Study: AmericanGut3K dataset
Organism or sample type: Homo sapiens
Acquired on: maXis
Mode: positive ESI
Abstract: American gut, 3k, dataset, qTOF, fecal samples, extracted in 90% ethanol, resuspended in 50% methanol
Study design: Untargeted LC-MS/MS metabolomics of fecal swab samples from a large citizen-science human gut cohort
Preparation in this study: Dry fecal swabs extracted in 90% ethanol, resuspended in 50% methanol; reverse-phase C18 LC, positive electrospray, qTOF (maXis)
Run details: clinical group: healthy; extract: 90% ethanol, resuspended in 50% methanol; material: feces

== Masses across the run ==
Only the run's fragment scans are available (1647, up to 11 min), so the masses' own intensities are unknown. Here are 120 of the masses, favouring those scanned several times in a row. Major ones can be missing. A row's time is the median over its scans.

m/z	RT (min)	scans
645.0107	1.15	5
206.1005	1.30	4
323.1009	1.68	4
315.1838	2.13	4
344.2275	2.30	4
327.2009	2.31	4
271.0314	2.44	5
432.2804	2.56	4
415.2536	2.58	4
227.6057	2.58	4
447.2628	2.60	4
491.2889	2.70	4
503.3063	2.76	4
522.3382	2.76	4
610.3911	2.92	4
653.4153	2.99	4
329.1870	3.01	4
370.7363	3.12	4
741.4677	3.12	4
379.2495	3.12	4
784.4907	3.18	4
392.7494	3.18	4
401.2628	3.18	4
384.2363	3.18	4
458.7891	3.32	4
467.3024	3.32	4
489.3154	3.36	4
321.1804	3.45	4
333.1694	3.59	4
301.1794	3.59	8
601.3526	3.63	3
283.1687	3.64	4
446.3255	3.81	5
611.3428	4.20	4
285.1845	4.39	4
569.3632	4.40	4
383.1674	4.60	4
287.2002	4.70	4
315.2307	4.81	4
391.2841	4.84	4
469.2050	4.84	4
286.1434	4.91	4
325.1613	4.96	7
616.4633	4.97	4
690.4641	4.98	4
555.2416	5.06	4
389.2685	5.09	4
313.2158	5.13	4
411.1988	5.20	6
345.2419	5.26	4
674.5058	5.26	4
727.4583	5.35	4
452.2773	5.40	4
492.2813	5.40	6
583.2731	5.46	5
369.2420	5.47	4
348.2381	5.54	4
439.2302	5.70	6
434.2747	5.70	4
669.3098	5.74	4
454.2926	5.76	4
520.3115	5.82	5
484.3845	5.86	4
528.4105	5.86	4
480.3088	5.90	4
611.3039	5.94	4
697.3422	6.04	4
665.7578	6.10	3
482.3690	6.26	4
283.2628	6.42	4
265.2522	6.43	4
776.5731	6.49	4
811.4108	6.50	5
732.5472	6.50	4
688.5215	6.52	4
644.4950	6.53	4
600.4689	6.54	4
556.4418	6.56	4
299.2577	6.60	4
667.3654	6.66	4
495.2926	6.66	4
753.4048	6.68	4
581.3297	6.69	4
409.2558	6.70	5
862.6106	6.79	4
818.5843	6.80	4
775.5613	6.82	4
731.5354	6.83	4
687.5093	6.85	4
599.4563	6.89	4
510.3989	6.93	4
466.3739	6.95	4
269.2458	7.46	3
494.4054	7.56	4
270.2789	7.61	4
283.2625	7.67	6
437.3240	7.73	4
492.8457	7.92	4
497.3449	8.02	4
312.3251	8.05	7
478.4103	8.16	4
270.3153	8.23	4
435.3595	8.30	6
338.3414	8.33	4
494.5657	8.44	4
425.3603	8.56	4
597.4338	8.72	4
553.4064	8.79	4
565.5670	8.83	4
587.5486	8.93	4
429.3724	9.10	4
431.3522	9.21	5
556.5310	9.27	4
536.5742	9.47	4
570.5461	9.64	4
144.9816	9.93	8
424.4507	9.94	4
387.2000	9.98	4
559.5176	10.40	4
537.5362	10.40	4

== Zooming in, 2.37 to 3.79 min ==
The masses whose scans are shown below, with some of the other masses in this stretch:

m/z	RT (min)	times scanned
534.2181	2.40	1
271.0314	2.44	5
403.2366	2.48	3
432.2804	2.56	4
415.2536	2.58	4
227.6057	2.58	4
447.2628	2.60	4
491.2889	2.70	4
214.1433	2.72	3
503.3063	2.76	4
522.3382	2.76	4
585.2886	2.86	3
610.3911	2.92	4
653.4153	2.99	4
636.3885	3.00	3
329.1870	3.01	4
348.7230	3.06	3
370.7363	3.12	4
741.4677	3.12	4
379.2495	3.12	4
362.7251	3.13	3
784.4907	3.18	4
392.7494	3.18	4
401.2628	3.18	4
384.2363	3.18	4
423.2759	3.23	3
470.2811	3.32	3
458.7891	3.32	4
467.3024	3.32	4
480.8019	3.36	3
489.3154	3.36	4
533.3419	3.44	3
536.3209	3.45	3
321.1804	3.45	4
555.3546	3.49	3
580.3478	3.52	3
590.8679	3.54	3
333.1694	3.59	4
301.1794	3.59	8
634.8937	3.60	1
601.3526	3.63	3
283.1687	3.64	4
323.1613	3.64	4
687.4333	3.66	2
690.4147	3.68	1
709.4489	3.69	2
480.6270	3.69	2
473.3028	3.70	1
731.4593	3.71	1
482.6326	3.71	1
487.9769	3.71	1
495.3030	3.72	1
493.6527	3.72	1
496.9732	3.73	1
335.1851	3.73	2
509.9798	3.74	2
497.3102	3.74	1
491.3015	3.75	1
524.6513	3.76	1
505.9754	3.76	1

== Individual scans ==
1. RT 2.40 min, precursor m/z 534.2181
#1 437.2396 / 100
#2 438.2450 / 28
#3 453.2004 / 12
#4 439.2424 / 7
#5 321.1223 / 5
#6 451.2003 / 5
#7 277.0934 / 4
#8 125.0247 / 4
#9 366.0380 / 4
Tentative composition C18H41NNaO13S+. This ion alone may not settle the call.

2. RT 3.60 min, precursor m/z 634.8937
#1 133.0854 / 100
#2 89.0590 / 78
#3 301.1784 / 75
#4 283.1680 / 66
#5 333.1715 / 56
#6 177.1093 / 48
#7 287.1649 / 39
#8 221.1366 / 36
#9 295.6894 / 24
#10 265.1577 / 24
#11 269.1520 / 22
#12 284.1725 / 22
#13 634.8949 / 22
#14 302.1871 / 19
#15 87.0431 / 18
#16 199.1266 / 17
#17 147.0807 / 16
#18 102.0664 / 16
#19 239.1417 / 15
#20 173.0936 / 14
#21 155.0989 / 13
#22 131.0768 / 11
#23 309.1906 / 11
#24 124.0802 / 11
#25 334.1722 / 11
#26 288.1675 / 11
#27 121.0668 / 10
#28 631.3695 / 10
Small ions: 89.0590 C4H9O2+, 87.0431 C4H7O2+. Often a marker: 89.0590 (polyethylene glycol unit); isomers are possible.

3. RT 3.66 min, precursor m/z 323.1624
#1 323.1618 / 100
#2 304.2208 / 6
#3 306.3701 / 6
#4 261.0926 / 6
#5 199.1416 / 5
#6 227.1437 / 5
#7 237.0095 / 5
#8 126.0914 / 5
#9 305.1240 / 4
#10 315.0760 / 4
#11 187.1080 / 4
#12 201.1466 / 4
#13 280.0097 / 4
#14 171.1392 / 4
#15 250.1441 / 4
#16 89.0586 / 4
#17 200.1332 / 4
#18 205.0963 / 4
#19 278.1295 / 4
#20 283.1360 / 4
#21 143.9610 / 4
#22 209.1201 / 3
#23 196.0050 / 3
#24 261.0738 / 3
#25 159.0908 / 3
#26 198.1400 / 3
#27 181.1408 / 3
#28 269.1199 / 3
Tentative composition C19H24NaO3+. This ion alone may not settle the call.

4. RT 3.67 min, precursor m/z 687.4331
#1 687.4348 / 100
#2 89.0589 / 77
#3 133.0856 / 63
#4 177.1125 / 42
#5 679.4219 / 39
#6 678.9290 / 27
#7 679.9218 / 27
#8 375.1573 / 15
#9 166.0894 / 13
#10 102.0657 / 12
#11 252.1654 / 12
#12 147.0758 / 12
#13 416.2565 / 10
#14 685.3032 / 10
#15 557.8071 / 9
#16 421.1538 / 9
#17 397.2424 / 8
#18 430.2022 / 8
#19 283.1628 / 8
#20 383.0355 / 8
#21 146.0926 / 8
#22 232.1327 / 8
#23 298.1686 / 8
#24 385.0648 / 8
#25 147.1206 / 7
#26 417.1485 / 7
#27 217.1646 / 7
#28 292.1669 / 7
Small ions: 147.0758 C5H11N2O3+, 102.0657 C3H8N3O+, 89.0589 C4H9O2+. Often a marker: 89.0589 (polyethylene glycol unit); isomers are possible.

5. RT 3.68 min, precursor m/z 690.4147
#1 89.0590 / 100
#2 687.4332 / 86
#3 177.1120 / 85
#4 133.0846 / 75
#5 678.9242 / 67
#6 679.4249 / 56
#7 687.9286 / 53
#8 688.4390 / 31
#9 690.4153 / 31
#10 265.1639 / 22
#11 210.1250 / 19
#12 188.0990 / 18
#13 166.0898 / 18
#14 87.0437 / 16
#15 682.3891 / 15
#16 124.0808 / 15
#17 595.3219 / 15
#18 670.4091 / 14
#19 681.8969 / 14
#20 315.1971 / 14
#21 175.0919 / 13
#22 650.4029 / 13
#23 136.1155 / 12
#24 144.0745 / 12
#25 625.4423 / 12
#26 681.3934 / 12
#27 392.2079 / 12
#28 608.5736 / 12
Losses from the precursor: HF to 670.4091. Small ions: 89.0590 C4H9O2+, 87.0437 C4H7O2+. Often a marker: 89.0590 (polyethylene glycol unit); isomers are possible.

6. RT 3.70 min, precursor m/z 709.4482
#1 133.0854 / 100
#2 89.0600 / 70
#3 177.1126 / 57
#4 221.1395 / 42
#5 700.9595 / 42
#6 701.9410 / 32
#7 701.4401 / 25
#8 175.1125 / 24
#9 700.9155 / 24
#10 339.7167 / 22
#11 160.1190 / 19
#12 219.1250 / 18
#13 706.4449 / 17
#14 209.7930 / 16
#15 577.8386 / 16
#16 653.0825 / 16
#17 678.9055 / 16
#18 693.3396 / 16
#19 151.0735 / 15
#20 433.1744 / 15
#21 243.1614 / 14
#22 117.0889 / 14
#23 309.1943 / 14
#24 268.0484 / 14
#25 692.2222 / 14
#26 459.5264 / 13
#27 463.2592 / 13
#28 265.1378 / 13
Tentative composition C34H65N2O13+. This ion alone may not settle the call.
Annotated peaks:
  89.0600: C4H9O2+
  133.0854: C6H13O3+
  175.1125: C12H15O+
  177.1126: C8H17O4+
  219.1250: C13H17NO2+•
  221.1395: C13H19NO2+•
  243.1614: C16H21NO+•
  265.1378: C10H21N2O6+
  268.0484: C14H8N2O4+•
  309.1943: C20H25N2O+

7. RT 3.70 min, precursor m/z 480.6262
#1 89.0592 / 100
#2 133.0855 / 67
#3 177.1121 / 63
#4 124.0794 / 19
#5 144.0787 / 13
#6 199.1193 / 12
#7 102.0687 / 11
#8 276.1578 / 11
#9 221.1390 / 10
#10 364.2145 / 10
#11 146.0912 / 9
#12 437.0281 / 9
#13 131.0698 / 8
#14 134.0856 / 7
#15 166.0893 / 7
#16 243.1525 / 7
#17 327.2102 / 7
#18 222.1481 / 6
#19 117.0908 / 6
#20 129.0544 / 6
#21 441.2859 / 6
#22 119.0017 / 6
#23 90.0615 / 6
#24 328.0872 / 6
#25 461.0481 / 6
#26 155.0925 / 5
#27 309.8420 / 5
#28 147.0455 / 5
Small ions: 146.0912 C5H12N3O2+, 89.0592 C4H9O2+. Often a marker: 89.0592 (polyethylene glycol unit); isomers are possible.

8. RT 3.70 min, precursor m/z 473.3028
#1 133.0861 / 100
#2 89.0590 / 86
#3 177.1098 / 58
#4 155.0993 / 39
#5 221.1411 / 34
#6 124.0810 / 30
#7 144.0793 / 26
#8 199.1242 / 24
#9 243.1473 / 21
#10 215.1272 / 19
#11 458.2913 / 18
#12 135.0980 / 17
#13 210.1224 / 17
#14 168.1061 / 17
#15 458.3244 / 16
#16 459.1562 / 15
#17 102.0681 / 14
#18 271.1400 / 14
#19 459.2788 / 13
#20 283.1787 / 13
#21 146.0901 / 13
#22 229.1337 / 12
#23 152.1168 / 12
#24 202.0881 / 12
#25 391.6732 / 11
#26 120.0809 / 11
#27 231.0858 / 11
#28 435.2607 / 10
Small ions: 133.0861 C6H13O3+, 120.0809 C8H10N+, 89.0590 C4H9O2+. Often a marker: 133.0861 (polyethylene glycol unit), 89.0590 (polyethylene glycol unit); isomers are possible.

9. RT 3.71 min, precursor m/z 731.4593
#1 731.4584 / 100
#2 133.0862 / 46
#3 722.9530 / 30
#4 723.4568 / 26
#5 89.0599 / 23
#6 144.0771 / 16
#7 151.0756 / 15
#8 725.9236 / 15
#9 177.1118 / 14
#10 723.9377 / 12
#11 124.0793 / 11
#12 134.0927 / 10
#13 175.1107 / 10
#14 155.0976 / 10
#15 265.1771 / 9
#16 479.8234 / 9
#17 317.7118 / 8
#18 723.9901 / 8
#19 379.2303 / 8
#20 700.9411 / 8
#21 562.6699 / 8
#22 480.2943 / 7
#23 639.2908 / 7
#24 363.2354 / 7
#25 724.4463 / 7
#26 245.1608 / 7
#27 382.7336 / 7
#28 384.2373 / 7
Small ions: 133.0862 C6H13O3+, 89.0599 C4H9O2+. Often a marker: 133.0862 (polyethylene glycol unit), 89.0599 (polyethylene glycol unit); isomers are possible.

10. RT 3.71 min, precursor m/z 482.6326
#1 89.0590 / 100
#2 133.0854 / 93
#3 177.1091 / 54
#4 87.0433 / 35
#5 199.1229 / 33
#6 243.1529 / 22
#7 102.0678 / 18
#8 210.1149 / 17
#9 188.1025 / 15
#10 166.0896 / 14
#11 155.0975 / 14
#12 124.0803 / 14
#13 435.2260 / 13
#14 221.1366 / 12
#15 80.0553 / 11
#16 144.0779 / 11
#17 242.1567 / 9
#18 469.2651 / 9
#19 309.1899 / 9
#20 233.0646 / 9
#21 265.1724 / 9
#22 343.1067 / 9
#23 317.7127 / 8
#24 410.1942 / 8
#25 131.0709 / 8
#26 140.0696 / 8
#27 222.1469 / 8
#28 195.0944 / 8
Small ions: 131.0709 C6H11O3+, 89.0590 C4H9O2+, 87.0433 C4H7O2+. Often a marker: 89.0590 (polyethylene glycol unit); isomers are possible.

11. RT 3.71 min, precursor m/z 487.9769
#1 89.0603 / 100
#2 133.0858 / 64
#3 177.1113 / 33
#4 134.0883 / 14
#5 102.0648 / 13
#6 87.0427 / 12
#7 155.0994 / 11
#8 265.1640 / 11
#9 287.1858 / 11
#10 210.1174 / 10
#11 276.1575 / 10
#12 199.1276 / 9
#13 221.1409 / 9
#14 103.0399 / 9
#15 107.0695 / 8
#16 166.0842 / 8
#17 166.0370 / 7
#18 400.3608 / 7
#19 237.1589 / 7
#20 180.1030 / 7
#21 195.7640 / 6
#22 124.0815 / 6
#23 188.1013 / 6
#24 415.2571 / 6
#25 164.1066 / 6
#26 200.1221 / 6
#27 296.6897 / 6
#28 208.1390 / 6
Small ions: 107.0695 C4H11O3+, 89.0603 C4H9O2+. Often a marker: 89.0603 (polyethylene glycol unit); isomers are possible.

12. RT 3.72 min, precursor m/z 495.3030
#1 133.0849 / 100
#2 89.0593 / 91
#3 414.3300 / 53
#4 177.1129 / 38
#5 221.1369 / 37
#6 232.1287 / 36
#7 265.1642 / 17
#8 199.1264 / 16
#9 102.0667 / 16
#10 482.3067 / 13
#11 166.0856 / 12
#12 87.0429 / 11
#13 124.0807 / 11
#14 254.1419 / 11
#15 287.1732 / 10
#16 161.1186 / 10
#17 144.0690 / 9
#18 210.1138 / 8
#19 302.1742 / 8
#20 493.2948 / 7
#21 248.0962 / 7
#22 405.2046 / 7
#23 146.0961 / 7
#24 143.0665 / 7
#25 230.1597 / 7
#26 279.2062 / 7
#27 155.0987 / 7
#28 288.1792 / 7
Small ions: 146.0961 C10H12N+, 89.0593 C4H9O2+, 87.0429 C4H7O2+. Often a marker: 89.0593 (polyethylene glycol unit); isomers are possible.

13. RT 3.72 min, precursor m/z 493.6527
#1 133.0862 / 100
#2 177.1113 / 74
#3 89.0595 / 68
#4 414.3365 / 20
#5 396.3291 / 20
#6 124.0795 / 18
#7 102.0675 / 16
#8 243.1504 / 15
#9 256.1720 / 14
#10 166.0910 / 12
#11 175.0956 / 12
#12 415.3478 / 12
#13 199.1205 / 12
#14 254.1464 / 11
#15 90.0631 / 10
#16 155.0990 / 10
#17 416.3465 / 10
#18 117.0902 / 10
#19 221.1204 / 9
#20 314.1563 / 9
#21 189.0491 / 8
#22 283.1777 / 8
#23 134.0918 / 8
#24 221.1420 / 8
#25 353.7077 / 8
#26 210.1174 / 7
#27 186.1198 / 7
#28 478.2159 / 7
Small ions: 133.0862 C6H13O3+, 89.0595 C4H9O2+. Often a marker: 133.0862 (polyethylene glycol unit), 89.0595 (polyethylene glycol unit); isomers are possible.

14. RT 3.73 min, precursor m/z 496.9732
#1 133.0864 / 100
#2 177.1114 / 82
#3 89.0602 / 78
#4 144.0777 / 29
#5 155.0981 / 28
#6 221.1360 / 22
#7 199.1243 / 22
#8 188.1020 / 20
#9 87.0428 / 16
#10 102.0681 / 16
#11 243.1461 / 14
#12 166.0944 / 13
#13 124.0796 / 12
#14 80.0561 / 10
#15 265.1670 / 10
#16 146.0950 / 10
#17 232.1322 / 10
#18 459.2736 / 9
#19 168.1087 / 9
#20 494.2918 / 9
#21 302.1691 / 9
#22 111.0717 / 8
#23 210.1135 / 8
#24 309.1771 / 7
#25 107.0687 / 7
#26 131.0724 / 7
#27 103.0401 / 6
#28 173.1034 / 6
Small ions: 133.0864 C6H13O3+, 89.0602 C4H9O2+. Often a marker: 133.0864 (polyethylene glycol unit), 89.0602 (polyethylene glycol unit); isomers are possible.

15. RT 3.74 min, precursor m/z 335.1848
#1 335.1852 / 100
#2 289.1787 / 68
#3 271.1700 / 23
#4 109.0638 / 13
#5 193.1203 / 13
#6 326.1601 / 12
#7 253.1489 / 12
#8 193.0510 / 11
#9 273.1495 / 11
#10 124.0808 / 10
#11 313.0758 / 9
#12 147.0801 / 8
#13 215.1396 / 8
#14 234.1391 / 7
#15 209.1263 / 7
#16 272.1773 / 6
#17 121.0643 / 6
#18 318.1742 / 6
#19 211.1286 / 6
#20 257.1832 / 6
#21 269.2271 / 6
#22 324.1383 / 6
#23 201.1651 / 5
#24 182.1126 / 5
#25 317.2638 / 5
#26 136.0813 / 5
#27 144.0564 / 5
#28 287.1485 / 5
C19H27O5+; most likely C19H26O5 as [M+H]+. No structure assigned.
Annotated peaks:
  109.0638: C7H9O+
  121.0643: C8H9O+
  147.0801: C10H11O+ loss of C9H16O4
  271.1700: C18H23O2+ loss of CH2O2 + H2O
  273.1495: C17H21O3+ loss of C2H6O2
  289.1787: C18H25O3+ loss of CH2O2
  335.1852: precursor

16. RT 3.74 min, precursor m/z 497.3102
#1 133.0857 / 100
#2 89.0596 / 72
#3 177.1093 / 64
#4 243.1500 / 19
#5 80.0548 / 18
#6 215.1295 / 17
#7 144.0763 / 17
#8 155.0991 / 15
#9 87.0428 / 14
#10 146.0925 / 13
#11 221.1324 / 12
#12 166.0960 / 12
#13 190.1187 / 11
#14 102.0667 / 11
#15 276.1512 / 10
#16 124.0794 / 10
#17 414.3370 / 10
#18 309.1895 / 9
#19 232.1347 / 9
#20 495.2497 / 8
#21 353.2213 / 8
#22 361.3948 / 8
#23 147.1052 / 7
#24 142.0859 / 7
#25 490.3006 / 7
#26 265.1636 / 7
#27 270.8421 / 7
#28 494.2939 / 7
Tentative composition C27H45O8+.
Annotated peaks:
  221.1324: C17H17+
  265.1636: C12H25O6+
  309.1895: C14H29O7+ loss of C13H16O

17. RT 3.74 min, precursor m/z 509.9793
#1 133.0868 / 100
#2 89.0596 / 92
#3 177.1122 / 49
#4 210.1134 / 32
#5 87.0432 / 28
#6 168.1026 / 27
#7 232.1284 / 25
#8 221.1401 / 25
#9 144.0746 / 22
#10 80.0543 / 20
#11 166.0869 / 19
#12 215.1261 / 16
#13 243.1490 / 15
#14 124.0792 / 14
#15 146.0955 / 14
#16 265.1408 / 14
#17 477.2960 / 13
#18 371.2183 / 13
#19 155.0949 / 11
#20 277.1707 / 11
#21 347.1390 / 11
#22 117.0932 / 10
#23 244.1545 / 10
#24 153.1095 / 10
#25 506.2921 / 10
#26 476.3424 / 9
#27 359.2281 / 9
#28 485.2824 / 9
Small ions: 168.1026 C9H14NO2+, 166.0869 C9H12NO2+, 146.0955 C10H12N+, 89.0596 C4H9O2+, 87.0432 C4H7O2+. Often a marker: 89.0596 (polyethylene glycol unit); isomers are possible.

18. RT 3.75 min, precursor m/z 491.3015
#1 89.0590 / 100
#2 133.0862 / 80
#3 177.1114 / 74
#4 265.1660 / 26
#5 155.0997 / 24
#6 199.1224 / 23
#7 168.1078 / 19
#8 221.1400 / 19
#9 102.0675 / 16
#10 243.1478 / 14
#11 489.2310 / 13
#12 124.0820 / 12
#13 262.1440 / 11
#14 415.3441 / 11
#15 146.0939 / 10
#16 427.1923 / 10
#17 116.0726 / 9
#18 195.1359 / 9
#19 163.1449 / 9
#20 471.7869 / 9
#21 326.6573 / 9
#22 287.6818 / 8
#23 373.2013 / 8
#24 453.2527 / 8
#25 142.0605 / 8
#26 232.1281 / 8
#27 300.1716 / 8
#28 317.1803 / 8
Tentative composition C28H43O7+. A better scan would help confirm this.
Annotated peaks:
  373.2013: C22H29O5+ loss of C6H14O2

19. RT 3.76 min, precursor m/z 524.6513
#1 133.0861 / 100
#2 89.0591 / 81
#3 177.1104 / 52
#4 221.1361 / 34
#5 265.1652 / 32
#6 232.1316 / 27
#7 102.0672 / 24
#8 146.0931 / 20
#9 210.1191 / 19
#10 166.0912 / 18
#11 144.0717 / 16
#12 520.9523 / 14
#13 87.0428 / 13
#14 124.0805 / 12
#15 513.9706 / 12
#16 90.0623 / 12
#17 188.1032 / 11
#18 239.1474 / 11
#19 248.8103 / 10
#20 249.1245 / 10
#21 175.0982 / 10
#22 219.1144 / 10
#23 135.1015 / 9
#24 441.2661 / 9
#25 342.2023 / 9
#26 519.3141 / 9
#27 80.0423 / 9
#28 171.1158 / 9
Small ions: 171.1158 C13H15+, 135.1015 C6H15O3+, 133.0861 C6H13O3+, 89.0591 C4H9O2+. Often a marker: 133.0861 (polyethylene glycol unit), 89.0591 (polyethylene glycol unit); isomers are possible.

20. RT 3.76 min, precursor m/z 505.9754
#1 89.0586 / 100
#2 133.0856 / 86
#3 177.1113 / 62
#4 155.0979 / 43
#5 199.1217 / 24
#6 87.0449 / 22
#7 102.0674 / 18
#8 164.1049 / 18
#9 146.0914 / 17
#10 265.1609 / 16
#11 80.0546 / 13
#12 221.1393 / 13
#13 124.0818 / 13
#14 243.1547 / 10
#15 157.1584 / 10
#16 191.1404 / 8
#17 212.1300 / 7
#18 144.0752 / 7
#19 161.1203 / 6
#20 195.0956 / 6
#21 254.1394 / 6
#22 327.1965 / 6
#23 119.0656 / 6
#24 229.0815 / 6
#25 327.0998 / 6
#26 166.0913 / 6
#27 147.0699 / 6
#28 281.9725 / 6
Small ions: 146.0914 C5H12N3O2+, 89.0586 C4H9O2+, 87.0449 C4H7O2+. Often a marker: 89.0586 (polyethylene glycol unit); isomers are possible.

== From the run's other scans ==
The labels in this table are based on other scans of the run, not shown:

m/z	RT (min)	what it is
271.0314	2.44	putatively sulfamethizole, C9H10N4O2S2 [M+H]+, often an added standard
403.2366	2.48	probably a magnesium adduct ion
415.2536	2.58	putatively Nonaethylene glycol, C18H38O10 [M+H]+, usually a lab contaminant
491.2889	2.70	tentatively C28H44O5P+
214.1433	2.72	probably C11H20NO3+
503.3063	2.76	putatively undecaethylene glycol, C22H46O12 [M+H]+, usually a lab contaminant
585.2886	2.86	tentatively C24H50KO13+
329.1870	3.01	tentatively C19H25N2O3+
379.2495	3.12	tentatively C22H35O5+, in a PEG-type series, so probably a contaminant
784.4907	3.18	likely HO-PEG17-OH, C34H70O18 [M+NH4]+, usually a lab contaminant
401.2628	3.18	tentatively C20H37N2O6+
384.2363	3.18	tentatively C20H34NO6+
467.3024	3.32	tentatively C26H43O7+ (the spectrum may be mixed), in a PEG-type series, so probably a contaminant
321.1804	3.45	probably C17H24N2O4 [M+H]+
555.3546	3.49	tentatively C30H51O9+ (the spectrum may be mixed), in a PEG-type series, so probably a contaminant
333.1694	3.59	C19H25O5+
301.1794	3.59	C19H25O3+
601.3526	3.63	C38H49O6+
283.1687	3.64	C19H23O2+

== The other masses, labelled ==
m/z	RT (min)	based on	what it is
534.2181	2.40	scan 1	tentatively C18H41NNaO13S+
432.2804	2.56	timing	probably [M+NH4]+ of the molecule that gives 415.2536 (putatively Nonaethylene glycol), usually a lab contaminant
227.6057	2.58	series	likely a PEG-type polymer or detergent, in a series with steps of C2H4O
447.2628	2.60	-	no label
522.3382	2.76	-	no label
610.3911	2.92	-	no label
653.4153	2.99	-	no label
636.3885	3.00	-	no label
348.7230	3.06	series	likely a PEG-type polymer or detergent, in a series with steps of C2H4O
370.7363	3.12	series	likely a PEG-type polymer or detergent, in a series with steps of C2H4O
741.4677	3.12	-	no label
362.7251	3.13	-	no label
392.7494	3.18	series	likely a PEG-type polymer or detergent, in a series with steps of C2H4O
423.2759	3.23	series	likely a PEG-type polymer or detergent, in a series with steps of C2H4O
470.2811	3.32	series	likely a PEG-type polymer or detergent, in a series with steps of C2H4O
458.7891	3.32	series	likely a PEG-type polymer or detergent, in a series with steps of C2H4O
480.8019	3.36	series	likely a PEG-type polymer or detergent, in a series with steps of C2H4O
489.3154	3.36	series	likely a PEG-type polymer or detergent, in a series with steps of C2H4O
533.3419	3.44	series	likely a PEG-type polymer or detergent, in a series with steps of C2H4O
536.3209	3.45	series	likely a PEG-type polymer or detergent, in a series with steps of C2H4O
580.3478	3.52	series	likely a PEG-type polymer or detergent, in a series with steps of C2H4O
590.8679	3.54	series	likely a PEG-type polymer or detergent, in a series with steps of C2H4O
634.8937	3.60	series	likely a PEG-type polymer or detergent, in a series with steps of C2H4O
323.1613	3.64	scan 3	tentatively C19H24NaO3+
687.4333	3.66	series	likely a PEG-type polymer or detergent, in a series with steps of C2H4O
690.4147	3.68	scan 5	no label
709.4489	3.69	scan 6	tentatively C34H65N2O13+
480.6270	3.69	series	likely a PEG-type polymer or detergent, in a series with steps of C2H4O
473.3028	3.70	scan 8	no label
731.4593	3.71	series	likely a PEG-type polymer or detergent, in a series with steps of C2H4O
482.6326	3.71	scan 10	no label
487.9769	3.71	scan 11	no label
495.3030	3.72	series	likely a PEG-type polymer or detergent, in a series with steps of C2H4O
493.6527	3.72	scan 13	no label
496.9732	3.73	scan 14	no label
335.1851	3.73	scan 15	probably C19H26O5 [M+H]+
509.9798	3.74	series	likely a PEG-type polymer or detergent, in a series with steps of C2H4O
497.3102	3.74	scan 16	tentatively C27H45O8+
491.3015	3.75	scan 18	tentatively C28H43O7+
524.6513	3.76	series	likely a PEG-type polymer or detergent, in a series with steps of C2H4O
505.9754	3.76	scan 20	no label

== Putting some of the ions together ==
- At 2.58 min, 2 masses probably come from one molecule, putatively Nonaethylene glycol (C18H38O10), usually a lab contaminant: 415.2536 [M+H]+ and 432.2804 [M+NH4]+.